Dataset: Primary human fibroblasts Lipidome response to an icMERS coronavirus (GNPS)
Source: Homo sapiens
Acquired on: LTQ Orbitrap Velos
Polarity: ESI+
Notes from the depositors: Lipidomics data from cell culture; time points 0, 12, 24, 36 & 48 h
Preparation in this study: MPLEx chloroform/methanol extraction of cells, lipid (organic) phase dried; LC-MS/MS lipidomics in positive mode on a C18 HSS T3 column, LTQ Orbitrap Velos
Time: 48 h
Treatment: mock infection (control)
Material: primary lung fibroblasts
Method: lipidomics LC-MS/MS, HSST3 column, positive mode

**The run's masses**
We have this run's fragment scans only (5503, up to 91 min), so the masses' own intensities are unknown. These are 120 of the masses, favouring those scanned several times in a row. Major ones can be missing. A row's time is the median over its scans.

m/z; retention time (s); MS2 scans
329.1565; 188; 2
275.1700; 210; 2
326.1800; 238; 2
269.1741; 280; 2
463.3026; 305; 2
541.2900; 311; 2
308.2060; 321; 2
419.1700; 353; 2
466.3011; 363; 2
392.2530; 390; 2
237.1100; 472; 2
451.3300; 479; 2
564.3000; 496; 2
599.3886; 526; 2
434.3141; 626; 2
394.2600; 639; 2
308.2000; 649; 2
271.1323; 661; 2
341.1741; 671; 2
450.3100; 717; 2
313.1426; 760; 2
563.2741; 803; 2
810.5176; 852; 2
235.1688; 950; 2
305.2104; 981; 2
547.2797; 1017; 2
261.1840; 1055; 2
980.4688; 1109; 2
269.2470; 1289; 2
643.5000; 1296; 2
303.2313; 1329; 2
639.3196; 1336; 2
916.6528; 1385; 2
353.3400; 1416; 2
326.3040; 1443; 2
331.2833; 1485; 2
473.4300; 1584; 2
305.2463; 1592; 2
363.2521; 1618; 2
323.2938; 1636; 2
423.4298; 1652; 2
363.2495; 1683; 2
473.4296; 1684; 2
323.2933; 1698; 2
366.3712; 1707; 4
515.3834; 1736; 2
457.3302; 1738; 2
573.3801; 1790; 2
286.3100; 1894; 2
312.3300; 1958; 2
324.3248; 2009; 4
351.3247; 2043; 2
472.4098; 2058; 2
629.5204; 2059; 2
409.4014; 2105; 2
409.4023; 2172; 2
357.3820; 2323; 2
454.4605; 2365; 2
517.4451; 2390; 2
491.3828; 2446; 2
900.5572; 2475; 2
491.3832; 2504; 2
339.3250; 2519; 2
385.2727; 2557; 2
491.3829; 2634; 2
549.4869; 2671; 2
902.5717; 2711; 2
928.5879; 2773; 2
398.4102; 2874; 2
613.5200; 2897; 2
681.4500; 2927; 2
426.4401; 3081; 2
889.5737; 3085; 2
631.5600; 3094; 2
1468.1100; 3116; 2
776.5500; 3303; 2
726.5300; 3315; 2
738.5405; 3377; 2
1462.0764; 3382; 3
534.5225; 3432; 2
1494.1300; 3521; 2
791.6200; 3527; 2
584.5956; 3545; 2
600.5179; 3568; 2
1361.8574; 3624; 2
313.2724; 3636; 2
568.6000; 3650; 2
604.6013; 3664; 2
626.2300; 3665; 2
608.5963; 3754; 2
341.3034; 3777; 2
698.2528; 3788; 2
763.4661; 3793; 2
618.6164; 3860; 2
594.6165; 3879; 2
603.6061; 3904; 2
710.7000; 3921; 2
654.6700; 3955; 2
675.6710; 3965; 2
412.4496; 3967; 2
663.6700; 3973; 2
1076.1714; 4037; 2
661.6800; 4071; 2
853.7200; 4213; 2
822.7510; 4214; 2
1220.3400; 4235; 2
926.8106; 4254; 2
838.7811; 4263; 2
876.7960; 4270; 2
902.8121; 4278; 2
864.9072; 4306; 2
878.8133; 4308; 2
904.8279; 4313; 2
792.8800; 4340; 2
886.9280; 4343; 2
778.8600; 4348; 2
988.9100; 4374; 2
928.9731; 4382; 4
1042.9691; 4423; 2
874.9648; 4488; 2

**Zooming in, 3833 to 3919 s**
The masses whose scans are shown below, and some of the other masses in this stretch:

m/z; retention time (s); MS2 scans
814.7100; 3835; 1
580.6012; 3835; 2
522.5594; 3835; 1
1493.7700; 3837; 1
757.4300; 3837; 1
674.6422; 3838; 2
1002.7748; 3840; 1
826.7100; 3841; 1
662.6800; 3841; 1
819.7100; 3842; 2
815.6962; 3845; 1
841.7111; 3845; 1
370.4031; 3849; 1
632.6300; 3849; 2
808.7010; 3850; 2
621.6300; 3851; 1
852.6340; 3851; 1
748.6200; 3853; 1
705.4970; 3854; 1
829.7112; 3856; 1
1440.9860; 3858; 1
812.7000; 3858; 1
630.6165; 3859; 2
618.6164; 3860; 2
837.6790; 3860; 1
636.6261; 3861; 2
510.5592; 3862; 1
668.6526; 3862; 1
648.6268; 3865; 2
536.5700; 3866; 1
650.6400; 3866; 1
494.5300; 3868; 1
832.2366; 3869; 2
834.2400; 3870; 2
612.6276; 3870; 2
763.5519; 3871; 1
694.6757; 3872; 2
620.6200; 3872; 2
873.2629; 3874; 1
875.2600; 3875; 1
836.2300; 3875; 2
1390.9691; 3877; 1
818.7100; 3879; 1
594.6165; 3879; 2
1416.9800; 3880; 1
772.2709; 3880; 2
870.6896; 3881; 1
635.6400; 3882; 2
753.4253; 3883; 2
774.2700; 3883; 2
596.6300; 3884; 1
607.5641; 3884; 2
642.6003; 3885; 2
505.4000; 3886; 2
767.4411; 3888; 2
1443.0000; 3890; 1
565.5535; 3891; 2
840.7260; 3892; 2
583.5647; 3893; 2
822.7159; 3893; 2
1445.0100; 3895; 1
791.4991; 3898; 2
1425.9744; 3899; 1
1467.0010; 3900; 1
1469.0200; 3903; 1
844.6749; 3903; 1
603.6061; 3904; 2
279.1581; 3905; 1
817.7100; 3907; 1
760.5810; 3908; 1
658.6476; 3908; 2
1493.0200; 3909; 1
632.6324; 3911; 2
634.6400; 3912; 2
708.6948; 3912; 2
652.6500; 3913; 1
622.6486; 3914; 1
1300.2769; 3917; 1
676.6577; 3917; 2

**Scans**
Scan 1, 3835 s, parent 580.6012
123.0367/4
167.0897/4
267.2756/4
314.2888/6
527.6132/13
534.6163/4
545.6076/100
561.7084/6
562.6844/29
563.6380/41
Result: Ion formula probably C38H78NO2+. This scan alone may not settle the call. Much of the strong signal is not assigned to this ion.

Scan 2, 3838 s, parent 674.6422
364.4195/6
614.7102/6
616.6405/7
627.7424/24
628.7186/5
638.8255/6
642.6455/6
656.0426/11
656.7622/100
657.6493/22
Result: Ion formula probably C42H85NNaO3+. This ion alone may not settle the call.

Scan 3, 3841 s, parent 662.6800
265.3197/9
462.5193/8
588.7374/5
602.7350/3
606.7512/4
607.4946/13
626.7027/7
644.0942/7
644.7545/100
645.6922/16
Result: Ion formula probably C44H88NO2+. This scan alone may not settle the call.

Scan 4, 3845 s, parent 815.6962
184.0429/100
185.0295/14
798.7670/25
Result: Composition C47H96N2O6P+; not identified further. (p = 0.90)

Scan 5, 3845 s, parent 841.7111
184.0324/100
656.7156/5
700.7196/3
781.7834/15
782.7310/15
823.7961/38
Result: Ion formula probably C49H98N2O6P+. This scan alone may not settle the call.

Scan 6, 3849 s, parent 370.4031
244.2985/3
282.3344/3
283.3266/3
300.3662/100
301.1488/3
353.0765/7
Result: Composition C24H52NO+; not identified further. This scan alone may not settle the call.

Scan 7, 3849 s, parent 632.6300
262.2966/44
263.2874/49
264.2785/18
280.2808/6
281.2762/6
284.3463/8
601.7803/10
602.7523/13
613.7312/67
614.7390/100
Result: Ion formula probably C42H82NO2+. This scan alone may not settle the call.

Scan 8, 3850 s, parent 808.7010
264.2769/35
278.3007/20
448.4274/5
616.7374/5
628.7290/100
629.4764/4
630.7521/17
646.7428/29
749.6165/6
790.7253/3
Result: Composition C49H94NO7+; not identified further. This scan alone may not settle the call. Much of the strong signal is not assigned to this ion.

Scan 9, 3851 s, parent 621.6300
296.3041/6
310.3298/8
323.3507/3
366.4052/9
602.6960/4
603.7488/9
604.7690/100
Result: Reads as inorganic or metal-containing ion. (p = 0.65)

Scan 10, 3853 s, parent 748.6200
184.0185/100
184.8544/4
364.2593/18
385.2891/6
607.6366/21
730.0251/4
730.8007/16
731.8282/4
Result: Composition C42H87NO7P+; not identified further. This scan alone may not settle the call. Much of the strong signal is not assigned to this ion.

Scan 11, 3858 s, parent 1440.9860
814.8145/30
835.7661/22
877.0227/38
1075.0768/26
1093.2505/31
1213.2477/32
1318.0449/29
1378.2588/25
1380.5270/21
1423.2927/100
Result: Ion formula probably C79H144NO17P2+. Much of the strong signal is not assigned to this ion.

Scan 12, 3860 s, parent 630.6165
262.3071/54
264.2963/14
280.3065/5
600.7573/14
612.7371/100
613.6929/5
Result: Ion formula probably C42H80NO2+. This ion alone may not settle the call. Much of the strong signal is not assigned to this ion.

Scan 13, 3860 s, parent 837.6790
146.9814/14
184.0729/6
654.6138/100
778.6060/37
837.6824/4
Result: Probably SM 42:1;O2, C47H95N2O6P, as [M+Na]+. (p = 0.83).
Assigned peaks: 146.9814 C2H5NaO4P+; 778.6060 C44H86NNaO6P+ (C3H9N lost); 837.6824 precursor

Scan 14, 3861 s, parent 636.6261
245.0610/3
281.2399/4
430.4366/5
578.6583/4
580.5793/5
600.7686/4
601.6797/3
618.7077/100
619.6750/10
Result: Ion formula probably C41H82NO3+.

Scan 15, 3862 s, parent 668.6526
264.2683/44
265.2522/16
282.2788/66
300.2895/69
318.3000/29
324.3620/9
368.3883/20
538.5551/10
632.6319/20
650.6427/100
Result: A weak lead: Cer 42:0;O3, C42H85NO4, [M+H]+. (p = 0.70).
Assigned peaks: 264.2683 C18H34N+; 265.2522 C18H33O+; 282.2788 C18H36NO+; 300.2895 C18H38NO2+; 318.3000 C18H40NO3+; 324.3620 C22H46N+; 368.3883 C24H50NO+; 538.5551 C35H72NO2+; 632.6319 C42H82NO2+ (2 H2O lost); 650.6427 C42H84NO3+ (H2O lost)

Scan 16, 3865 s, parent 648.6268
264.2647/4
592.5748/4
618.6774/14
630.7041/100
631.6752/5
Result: Composition C42H82NO3+; not identified further. This scan alone may not settle the call. Much of the strong signal is not assigned to this ion.

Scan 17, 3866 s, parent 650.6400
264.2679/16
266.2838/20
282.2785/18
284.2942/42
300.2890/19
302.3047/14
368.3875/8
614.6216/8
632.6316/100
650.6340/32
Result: Appears at about the same time as scan 15, and the two masses fit one molecule, C42H85NO4, as [M+H]+ there and [M+H-H2O]+ here. That would make the ion C42H84NO3+.
Assigned peaks: 264.2679 C18H34N+; 266.2838 C18H36N+; 282.2785 C18H36NO+; 284.2942 C18H38NO+; 300.2890 C18H38NO2+; 302.3047 C18H40NO2+; 368.3875 C24H50NO+; 614.6216 C42H80NO+ (2 H2O lost); 632.6316 C42H82NO2+ (H2O lost)

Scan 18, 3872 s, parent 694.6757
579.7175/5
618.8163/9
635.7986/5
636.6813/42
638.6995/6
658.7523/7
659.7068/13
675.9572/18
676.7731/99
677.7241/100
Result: Reads as inorganic or metal-containing ion. (p = 0.65)

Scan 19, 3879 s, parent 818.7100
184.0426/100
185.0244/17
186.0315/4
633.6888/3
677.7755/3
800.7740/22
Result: Ion formula probably C46H97N3O6P+. This scan alone may not settle the call. (p = 0.63)

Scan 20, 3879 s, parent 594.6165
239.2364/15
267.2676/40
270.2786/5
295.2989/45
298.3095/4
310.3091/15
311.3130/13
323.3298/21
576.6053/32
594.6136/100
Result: Ion formula probably C39H80NO2+. This scan alone may not settle the call. (p = 0.80).
Assigned peaks: 239.2364 C16H31O+; 267.2676 C18H35O+; 270.2786 C17H36NO+; 295.2989 C20H39O+; 298.3095 C19H40NO+; 310.3091 C20H40NO+; 323.3298 C22H43O+; 576.6053 C39H78NO+ (H2O lost); 594.6136 precursor

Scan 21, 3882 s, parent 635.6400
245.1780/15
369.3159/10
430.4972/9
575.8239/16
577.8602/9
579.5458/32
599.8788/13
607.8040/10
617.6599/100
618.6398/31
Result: Reads as inorganic or metal-containing ion. (p = 0.65)

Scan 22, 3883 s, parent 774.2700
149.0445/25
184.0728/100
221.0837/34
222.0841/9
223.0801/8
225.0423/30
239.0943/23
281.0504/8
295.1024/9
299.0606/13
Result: Reads as siloxane background ion. (p = 0.95)

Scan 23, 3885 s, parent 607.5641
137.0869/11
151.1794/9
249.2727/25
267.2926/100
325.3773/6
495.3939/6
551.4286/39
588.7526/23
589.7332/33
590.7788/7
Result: Composition C39H75O4+; not identified further. This scan alone may not settle the call.

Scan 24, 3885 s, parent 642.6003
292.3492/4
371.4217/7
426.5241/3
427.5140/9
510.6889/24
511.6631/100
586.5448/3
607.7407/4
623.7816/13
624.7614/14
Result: Ion formula probably C39H80NO5+. Much of the strong signal is not assigned to this ion.

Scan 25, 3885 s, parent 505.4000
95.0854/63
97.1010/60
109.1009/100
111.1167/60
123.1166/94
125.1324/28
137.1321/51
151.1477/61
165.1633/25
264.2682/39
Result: Candidate ion formulas, none certain: C30H53N2O4+ 0.20. Low-mass fragments fit 165.1633 C12H21+, 151.1477 C11H19+, 137.1321 C10H17+, 125.1324 C9H17+, 123.1166 C9H15+, 111.1167 C8H15+, 109.1009 C8H13+, 97.1010 C7H13+, 95.0854 C7H11+.

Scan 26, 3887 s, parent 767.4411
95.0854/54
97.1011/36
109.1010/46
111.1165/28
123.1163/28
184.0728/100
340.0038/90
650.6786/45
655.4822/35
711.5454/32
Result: Low-mass fragments fit 123.1163 C9H15+, 111.1165 C8H15+, 109.1010 C8H13+, 97.1011 C7H13+, 95.0854 C7H11+.

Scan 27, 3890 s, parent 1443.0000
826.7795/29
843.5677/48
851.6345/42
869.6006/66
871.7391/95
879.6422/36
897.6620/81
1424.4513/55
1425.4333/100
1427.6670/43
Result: Ion formula probably C79H146NO17P2+. This scan alone may not settle the call. Much of the strong signal is not assigned to this ion.

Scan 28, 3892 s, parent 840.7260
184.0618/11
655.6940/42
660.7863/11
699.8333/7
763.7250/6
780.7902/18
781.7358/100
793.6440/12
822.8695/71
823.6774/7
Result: Ion formula probably C50H98NO8+. Much of the strong signal is not assigned to this ion.

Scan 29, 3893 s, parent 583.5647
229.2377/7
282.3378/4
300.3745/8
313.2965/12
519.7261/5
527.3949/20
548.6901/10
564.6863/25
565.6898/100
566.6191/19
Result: Reads as inorganic or metal-containing ion. (p = 0.65)

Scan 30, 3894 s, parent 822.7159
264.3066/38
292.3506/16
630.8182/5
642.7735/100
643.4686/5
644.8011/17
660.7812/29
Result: Composition C50H96NO7+; not identified further. This scan alone may not settle the call. Much of the strong signal is not assigned to this ion.

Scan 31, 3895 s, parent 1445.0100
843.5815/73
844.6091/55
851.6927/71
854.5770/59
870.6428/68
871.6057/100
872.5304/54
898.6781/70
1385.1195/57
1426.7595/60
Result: Ion formula probably C79H146NO17P2+. The selected precursor is its M+2 isotope peak.

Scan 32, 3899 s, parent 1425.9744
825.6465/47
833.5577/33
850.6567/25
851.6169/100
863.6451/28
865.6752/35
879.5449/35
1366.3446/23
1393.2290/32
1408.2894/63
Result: Ion formula probably C79H143O17P2+. This ion alone may not settle the call. Much of the strong signal is not assigned to this ion.

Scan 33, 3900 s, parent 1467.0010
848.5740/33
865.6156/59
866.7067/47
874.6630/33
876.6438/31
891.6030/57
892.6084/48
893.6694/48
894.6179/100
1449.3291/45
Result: Ion formula probably C81H146NO17P2+. Much of the strong signal is not assigned to this ion.

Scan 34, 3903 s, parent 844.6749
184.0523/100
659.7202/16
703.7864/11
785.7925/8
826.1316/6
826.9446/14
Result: C48H95NO8P+; most likely C48H94NO8P as [M+H]+. No structure assigned. This scan alone may not settle the call. (p = 0.72)

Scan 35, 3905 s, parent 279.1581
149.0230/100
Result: [M+H]+ of C16H22O4; a weak lead is Dibutyl phthalate, CCCCOC(=O)c1ccccc1C(=O)OCCCC or something close to it. (p = 0.52). Likely class: Benzene and substituted derivatives.
Assigned peaks: 149.0230 C8H5O3+

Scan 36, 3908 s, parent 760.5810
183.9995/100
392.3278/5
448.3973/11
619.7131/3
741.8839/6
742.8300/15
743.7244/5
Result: Probably PC 34:1, C42H82NO8P, as [M+H]+. (p = 0.70).
Assigned peaks: 183.9995 C3H7NO6P+; 392.3278 C21H47NO3P+; 448.3973 C25H54NO5+

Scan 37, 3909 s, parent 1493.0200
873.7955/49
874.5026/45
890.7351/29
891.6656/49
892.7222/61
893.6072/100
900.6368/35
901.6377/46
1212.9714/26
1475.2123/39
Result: Ion formula probably C83H148NO17P2+. Much of the strong signal is not assigned to this ion.

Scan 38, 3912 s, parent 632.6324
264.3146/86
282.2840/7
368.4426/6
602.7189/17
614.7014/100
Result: Reads as inorganic or metal-containing ion. (p = 0.80)

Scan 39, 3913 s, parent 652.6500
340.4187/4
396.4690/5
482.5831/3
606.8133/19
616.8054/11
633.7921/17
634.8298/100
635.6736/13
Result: Reads as inorganic or metal-containing ion. (p = 0.65)

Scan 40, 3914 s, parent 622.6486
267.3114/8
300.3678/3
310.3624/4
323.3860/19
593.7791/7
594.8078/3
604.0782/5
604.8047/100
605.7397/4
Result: Ion formula probably C41H84NO2+. This scan alone may not settle the call.

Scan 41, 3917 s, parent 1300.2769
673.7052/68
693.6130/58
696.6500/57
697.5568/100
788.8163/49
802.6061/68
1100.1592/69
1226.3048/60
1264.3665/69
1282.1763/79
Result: Ion formula probably C84H167N2O6+. This ion alone may not settle the call. Much of the strong signal is not assigned to this ion.

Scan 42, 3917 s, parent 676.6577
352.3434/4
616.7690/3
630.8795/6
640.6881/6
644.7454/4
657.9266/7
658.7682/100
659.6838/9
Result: Composition C44H86NO3+; not identified further. This scan alone may not settle the call.

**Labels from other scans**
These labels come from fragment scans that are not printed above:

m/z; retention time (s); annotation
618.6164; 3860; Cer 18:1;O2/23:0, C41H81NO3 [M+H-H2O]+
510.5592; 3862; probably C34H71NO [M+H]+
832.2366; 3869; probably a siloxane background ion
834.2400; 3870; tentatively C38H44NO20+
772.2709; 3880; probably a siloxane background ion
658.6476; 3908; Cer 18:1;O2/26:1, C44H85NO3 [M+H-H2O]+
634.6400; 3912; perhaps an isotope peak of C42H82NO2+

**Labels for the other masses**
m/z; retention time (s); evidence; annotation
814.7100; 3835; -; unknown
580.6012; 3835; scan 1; tentatively C38H78NO2+ (the spectrum may be mixed)
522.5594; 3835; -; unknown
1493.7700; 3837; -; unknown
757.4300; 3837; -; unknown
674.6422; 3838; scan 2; tentatively C42H85NNaO3+
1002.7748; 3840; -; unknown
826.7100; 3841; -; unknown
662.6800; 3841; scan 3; tentatively C44H88NO2+
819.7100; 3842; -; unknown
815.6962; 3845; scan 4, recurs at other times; C47H96N2O6P+ (perhaps background, or a peak's tail)
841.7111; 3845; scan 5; tentatively C49H98N2O6P+
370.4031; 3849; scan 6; probably C24H52NO+
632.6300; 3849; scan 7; tentatively C42H82NO2+
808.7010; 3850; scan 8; probably C49H94NO7+ (the spectrum may be mixed)
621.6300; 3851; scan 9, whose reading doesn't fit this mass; unknown
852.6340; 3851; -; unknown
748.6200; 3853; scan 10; probably C42H87NO7P+ (the spectrum may be mixed)
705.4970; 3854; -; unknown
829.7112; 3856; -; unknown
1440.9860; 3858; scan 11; tentatively C79H144NO17P2+ (the spectrum may be mixed)
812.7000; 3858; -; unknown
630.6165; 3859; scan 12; tentatively C42H80NO2+ (the spectrum may be mixed)
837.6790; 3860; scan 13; likely SM 42:1;O2, C47H95N2O6P [M+Na]+
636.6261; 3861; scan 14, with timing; probably [M+H]+ of the molecule that gives 618.6164 (Cer 18:1;O2/23:0)
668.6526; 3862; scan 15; tentatively Cer 42:0;O3, C42H85NO4 [M+H]+
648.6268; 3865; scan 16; probably C42H82NO3+ (the spectrum may be mixed)
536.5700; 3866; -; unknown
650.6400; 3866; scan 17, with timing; probably [M+H-H2O]+ of the molecule that gives 668.6526 (tentatively Cer 42:0;O3)
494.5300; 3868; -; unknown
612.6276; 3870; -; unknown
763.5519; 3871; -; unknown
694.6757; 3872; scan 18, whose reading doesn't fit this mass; unknown
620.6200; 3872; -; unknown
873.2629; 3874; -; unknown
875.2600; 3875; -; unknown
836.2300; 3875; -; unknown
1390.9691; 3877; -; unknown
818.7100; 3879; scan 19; tentatively C46H97N3O6P+
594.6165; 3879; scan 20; tentatively C39H80NO2+
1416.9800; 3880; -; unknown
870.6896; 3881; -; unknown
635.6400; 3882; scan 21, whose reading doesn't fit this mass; unknown
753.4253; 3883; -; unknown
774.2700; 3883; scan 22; probably a siloxane background ion
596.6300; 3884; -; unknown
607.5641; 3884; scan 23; probably C39H75O4+
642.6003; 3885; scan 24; tentatively C39H80NO5+ (the spectrum may be mixed)
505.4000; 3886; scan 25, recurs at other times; unknown (perhaps background, or a peak's tail)
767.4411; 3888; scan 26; unknown
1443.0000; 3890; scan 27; tentatively C79H146NO17P2+ (the spectrum may be mixed)
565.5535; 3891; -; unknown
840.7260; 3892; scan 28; tentatively C50H98NO8+ (the spectrum may be mixed)
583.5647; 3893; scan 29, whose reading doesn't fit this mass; unknown
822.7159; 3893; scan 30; probably C50H96NO7+ (the spectrum may be mixed)
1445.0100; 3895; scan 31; perhaps an isotope peak of C79H146NO17P2+
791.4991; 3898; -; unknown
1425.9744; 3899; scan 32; tentatively C79H143O17P2+ (the spectrum may be mixed)
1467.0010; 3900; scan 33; tentatively C81H146NO17P2+ (the spectrum may be mixed)
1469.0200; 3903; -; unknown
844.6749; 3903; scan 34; probably C48H94NO8P [M+H]+
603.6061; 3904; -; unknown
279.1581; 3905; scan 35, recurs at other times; tentatively Dibutyl phthalate or an isomer, C16H22O4 [M+H]+, usually a lab contaminant (perhaps background, or a peak's tail)
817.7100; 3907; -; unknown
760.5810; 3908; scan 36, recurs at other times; likely PC 34:1, C42H82NO8P [M+H]+ (perhaps background, or a peak's tail)
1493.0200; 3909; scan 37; tentatively C83H148NO17P2+ (the spectrum may be mixed)
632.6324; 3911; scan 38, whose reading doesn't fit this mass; unknown
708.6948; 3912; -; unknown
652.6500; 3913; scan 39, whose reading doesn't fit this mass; unknown
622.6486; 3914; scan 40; tentatively C41H84NO2+
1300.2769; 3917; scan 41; tentatively C84H167N2O6+ (the spectrum may be mixed)
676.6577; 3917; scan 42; probably C44H86NO3+

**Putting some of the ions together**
- At 3860 s, 2 masses probably come from one molecule, Cer 18:1;O2/23:0 (C41H81NO3): 618.6164 [M+H-H2O]+ and 636.6261 [M+H]+.
- At 3862 s, 2 masses probably come from one molecule, tentatively Cer 42:0;O3 (C42H85NO4): 668.6526 [M+H]+ and 650.6400 [M+H-H2O]+.